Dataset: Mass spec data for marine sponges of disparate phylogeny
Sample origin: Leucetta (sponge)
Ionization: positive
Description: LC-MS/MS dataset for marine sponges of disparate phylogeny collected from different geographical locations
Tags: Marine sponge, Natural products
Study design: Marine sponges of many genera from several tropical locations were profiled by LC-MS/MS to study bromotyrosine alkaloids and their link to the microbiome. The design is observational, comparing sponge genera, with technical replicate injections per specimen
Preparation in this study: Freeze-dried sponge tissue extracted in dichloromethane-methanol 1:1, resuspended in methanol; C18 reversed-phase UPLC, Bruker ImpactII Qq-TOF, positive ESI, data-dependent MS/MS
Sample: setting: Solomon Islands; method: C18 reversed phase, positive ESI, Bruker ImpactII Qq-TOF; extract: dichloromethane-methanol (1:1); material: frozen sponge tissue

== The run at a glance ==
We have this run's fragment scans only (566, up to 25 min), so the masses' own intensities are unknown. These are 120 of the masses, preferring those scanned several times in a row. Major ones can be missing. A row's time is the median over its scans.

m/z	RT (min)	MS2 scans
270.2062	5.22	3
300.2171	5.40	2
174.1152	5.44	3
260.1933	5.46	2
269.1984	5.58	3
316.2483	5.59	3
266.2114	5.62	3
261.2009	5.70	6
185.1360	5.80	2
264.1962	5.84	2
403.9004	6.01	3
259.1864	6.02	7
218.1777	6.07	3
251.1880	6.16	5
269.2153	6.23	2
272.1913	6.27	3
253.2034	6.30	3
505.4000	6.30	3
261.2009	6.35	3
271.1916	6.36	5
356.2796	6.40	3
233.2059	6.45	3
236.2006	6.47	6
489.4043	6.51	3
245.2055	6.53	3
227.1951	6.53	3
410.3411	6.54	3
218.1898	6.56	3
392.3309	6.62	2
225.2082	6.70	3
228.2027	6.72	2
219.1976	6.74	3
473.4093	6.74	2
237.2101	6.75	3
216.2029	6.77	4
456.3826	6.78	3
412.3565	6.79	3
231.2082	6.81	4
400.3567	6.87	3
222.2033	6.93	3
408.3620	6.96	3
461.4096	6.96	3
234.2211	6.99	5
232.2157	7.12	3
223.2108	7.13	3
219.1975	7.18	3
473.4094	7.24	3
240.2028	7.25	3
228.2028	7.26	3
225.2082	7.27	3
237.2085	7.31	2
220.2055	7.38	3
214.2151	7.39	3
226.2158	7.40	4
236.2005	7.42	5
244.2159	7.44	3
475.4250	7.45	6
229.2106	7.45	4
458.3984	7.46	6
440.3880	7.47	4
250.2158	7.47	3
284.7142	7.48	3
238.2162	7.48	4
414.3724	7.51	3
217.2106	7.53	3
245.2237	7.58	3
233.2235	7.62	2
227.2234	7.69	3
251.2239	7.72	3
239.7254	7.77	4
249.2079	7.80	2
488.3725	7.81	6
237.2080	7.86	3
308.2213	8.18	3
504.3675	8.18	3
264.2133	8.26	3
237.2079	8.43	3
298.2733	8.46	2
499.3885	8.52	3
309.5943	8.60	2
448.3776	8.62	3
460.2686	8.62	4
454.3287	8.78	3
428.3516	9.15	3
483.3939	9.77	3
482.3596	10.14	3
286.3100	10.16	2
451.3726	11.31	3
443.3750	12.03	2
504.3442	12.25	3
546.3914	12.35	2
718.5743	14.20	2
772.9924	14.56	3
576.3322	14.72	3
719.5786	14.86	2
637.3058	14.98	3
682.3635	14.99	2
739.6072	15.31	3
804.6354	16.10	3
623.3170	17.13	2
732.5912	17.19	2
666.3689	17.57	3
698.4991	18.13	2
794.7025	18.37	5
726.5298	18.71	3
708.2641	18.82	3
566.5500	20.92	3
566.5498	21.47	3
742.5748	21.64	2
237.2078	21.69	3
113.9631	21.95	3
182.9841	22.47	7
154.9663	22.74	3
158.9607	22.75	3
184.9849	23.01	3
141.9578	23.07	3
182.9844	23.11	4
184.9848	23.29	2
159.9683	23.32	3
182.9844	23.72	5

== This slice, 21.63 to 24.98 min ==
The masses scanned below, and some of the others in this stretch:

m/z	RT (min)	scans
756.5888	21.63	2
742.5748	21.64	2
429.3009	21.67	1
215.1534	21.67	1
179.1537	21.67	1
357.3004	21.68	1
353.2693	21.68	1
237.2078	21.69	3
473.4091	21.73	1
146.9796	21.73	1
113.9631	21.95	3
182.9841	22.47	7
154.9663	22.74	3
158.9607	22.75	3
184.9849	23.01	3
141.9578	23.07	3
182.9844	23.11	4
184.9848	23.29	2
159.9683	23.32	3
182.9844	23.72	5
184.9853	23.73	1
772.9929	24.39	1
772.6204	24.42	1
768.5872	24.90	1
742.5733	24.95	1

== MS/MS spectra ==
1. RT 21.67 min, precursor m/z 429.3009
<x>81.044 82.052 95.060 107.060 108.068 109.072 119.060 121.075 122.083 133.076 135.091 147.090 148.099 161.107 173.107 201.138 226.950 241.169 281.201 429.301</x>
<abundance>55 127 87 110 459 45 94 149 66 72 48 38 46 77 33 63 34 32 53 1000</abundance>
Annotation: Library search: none. Candidate ion formulas, none certain: C28H37N4+ 0.32. By mass alone: 161.107 C10H13N2+, 95.060 C5H7N2+.

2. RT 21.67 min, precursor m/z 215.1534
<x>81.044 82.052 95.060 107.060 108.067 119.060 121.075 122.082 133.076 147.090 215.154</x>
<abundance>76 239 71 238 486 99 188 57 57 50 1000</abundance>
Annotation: Ion C14H19N2+, likely [M+H]+ of C14H18N2; structure open. Confidence 0.73.
Annotated peaks:
  81.044: C4H5N2+
  95.060: C5H7N2+
  107.060: C6H7N2+
  119.060: C7H7N2+ (C7H12 lost)
  121.075: C7H9N2+ (C7H10 lost)
  133.076: C8H9N2+ (C6H10 lost)
  215.154: C14H19N2+ (precursor)

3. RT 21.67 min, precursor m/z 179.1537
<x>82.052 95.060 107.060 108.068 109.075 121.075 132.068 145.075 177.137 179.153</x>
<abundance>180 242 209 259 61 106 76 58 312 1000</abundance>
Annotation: Ion C11H19N2+, likely [M+H]+ of C11H18N2; structure open. Confidence 0.86.
Annotated peaks:
  95.060: C5H7N2+ (C6H12 lost)
  107.060: C6H7N2+ (C5H12 lost)
  109.075: C6H9N2+ (C5H10 lost)
  121.075: C7H9N2+ (C4H10 lost)
  179.153: C11H19N2+ (precursor)

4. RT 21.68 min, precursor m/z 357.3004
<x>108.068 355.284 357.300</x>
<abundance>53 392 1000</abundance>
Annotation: Ion formula C22H37N4+; adduct and structure open. This scan alone may not settle the call.

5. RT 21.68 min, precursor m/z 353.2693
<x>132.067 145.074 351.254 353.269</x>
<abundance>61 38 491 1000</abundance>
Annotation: Ion C22H33N4+, likely [M+H]+ of C22H32N4; structure open.

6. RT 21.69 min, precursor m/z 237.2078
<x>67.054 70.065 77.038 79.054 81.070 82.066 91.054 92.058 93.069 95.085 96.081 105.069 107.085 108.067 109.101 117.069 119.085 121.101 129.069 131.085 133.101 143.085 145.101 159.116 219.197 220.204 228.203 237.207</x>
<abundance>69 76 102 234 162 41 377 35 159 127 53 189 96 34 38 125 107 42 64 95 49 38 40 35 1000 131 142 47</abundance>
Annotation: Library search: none. No formula scored well. Neutral losses: H2O to 219.197. By mass alone: 96.081 C6H10N+, 70.065 C4H8N+.

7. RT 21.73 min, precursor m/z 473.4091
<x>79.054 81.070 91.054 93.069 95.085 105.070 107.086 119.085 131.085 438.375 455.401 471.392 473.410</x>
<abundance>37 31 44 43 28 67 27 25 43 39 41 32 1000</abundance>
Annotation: [M+H]+ of C30H52N2O2; a weak lead is Leucettamol A, CC(N)C(O)CC=CCC=CCC=CCC=CCC=CCC=CCCCCCCC(O)C(C)N or something close to it. Confidence 0.52.
Annotated peaks:
  79.054: C6H7+
  81.070: C6H9+
  91.054: C7H7+
  93.069: C7H9+
  95.085: C7H11+
  105.070: C8H9+
  107.086: C8H11+
  119.085: C9H11+
  131.085: C10H11+
  438.375: C30H48NO+ (H2O + NH3 lost)
  455.401: C30H51N2O+ (H2O lost)
  473.410: C30H53N2O2+ (precursor)

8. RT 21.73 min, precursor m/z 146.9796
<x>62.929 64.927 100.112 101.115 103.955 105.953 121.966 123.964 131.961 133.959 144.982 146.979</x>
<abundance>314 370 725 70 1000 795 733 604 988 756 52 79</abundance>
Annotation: Reads as inorganic or metal-containing ion. Confidence 0.80.

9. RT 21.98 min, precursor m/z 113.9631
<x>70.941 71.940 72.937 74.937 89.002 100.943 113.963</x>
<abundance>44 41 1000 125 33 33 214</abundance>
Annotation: Reads as inorganic or metal-containing ion. Confidence 0.80.

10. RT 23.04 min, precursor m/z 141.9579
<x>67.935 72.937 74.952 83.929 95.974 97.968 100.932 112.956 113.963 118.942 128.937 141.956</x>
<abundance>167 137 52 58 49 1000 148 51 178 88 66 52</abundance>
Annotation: Reads as inorganic or metal-containing ion. This scan alone may not settle the call. Confidence 0.77.

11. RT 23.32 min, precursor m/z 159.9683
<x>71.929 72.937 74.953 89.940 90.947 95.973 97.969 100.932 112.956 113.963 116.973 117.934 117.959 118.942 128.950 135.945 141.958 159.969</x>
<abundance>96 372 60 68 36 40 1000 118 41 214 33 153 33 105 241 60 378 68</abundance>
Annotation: Reads as inorganic or metal-containing ion. Confidence 0.80.

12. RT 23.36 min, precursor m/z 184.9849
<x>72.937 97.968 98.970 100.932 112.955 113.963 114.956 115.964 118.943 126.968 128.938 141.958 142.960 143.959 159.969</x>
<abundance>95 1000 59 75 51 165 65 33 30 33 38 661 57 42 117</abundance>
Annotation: Reads as inorganic or metal-containing ion. Confidence 0.80.

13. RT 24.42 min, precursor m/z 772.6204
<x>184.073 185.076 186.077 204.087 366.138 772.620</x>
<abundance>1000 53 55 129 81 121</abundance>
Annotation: Lipid: PC O-36:2 (C44H86NO7P, [M+H]+).
Annotated peaks:
  184.073: C5H15NO4P+
  772.620: C44H87NO7P+ (precursor)

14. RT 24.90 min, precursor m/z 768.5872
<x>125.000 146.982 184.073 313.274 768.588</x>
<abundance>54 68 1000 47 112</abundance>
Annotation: Ion formula C44H83NO7P+; adduct and structure open. Confidence 0.96. Class: Glycerophospholipids.
Annotated peaks:
  125.000: C2H6O4P+
  184.073: C5H15NO4P+
  313.274: C19H37O3+
  768.588: C44H83NO7P+ (precursor)

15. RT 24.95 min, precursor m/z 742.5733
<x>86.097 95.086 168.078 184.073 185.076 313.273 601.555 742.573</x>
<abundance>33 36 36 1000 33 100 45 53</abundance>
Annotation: Lipid: PC O-34:3 (C42H80NO7P, [M+H]+).
Annotated peaks:
  184.073: C5H15NO4P+
  313.273: C19H37O3+
  601.555: C40H73O3+
  742.573: C42H81NO7P+ (precursor)

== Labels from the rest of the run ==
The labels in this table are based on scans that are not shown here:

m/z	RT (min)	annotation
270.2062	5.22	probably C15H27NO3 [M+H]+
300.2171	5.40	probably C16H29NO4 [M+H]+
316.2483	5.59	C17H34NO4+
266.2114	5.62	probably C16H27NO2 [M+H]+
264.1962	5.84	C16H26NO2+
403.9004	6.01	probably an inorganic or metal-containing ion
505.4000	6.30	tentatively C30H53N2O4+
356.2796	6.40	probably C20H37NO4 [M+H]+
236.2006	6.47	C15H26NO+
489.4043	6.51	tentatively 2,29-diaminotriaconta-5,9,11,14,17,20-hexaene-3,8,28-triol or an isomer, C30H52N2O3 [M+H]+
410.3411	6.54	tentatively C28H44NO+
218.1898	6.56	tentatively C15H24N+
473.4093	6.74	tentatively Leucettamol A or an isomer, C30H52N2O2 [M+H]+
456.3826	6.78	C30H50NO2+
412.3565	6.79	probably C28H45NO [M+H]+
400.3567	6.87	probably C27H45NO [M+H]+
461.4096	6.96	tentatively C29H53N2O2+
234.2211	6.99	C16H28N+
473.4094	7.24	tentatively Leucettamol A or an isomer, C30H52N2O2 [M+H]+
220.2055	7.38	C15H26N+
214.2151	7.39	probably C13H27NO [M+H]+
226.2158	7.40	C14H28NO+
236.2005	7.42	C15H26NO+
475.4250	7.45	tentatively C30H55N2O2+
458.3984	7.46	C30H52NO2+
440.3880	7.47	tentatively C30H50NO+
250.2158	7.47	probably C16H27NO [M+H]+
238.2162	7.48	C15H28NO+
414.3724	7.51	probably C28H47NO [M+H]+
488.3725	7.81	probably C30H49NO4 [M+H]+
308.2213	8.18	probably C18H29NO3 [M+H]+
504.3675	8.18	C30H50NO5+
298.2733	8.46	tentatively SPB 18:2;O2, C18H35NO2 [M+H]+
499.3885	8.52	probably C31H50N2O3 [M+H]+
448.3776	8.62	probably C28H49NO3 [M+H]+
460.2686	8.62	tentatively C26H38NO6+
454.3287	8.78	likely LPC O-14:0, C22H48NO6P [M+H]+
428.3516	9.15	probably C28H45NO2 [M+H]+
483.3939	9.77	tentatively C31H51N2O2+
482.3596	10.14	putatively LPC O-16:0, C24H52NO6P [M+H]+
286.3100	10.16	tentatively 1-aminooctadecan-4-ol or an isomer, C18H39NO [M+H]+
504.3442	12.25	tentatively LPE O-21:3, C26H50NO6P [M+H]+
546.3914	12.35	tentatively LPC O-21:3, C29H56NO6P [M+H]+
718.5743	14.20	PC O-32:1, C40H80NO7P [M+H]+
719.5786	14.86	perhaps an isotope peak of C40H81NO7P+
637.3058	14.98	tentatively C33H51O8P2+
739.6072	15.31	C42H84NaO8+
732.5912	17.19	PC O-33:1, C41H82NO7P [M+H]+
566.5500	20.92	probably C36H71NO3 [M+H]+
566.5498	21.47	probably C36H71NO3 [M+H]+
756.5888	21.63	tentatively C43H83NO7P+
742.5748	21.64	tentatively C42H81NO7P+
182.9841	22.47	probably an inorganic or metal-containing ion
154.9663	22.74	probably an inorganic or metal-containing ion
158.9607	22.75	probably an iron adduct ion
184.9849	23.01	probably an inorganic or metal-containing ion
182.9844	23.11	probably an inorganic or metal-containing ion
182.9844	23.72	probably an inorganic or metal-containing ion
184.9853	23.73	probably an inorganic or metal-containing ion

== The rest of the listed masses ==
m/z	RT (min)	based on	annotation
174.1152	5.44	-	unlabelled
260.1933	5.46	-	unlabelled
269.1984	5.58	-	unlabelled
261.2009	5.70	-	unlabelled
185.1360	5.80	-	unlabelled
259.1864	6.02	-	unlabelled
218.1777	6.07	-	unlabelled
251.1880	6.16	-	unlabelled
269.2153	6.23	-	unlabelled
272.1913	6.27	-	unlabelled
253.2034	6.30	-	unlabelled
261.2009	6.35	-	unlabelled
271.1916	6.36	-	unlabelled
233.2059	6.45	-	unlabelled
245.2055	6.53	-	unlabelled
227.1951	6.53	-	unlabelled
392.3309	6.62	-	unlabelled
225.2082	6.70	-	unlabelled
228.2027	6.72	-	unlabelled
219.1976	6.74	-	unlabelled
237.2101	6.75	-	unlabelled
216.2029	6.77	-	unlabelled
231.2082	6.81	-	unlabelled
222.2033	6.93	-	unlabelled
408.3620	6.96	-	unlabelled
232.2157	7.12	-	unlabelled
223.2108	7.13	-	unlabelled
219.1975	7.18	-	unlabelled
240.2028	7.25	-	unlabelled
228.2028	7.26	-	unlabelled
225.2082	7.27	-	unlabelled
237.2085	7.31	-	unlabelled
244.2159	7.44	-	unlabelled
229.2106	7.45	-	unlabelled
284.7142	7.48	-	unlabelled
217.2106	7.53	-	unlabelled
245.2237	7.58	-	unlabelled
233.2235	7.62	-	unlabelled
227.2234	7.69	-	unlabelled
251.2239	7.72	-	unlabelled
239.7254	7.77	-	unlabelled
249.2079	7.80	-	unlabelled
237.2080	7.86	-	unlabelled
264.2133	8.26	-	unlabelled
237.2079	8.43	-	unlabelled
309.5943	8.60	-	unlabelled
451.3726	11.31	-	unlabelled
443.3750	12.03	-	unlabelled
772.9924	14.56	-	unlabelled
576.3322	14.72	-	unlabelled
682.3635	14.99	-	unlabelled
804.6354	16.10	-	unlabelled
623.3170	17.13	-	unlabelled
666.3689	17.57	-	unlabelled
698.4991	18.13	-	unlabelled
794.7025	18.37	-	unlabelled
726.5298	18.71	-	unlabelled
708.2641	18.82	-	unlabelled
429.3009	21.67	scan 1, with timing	probably [2M+H]+ of the molecule that gives 215.1534 (C14H18N2)
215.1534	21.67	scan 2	probably C14H18N2 [M+H]+
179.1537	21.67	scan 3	probably C11H18N2 [M+H]+
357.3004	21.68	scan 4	probably C22H37N4+
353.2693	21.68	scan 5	probably C22H32N4 [M+H]+
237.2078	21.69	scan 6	unlabelled
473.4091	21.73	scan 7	tentatively Leucettamol A or an isomer, C30H52N2O2 [M+H]+
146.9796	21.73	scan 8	probably an inorganic or metal-containing ion
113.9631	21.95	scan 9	probably an inorganic or metal-containing ion
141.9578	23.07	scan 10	probably an inorganic or metal-containing ion
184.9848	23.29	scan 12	probably an inorganic or metal-containing ion
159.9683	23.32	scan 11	probably an inorganic or metal-containing ion
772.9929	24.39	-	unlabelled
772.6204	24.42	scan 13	PC O-36:2, C44H86NO7P [M+H]+
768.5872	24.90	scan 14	C44H83NO7P+
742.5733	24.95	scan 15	PC O-34:3, C42H80NO7P [M+H]+

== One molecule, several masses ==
- At 21.67 min, 2 masses probably come from one molecule, C14H18N2: 215.1534 [M+H]+ and 429.3009 [2M+H]+.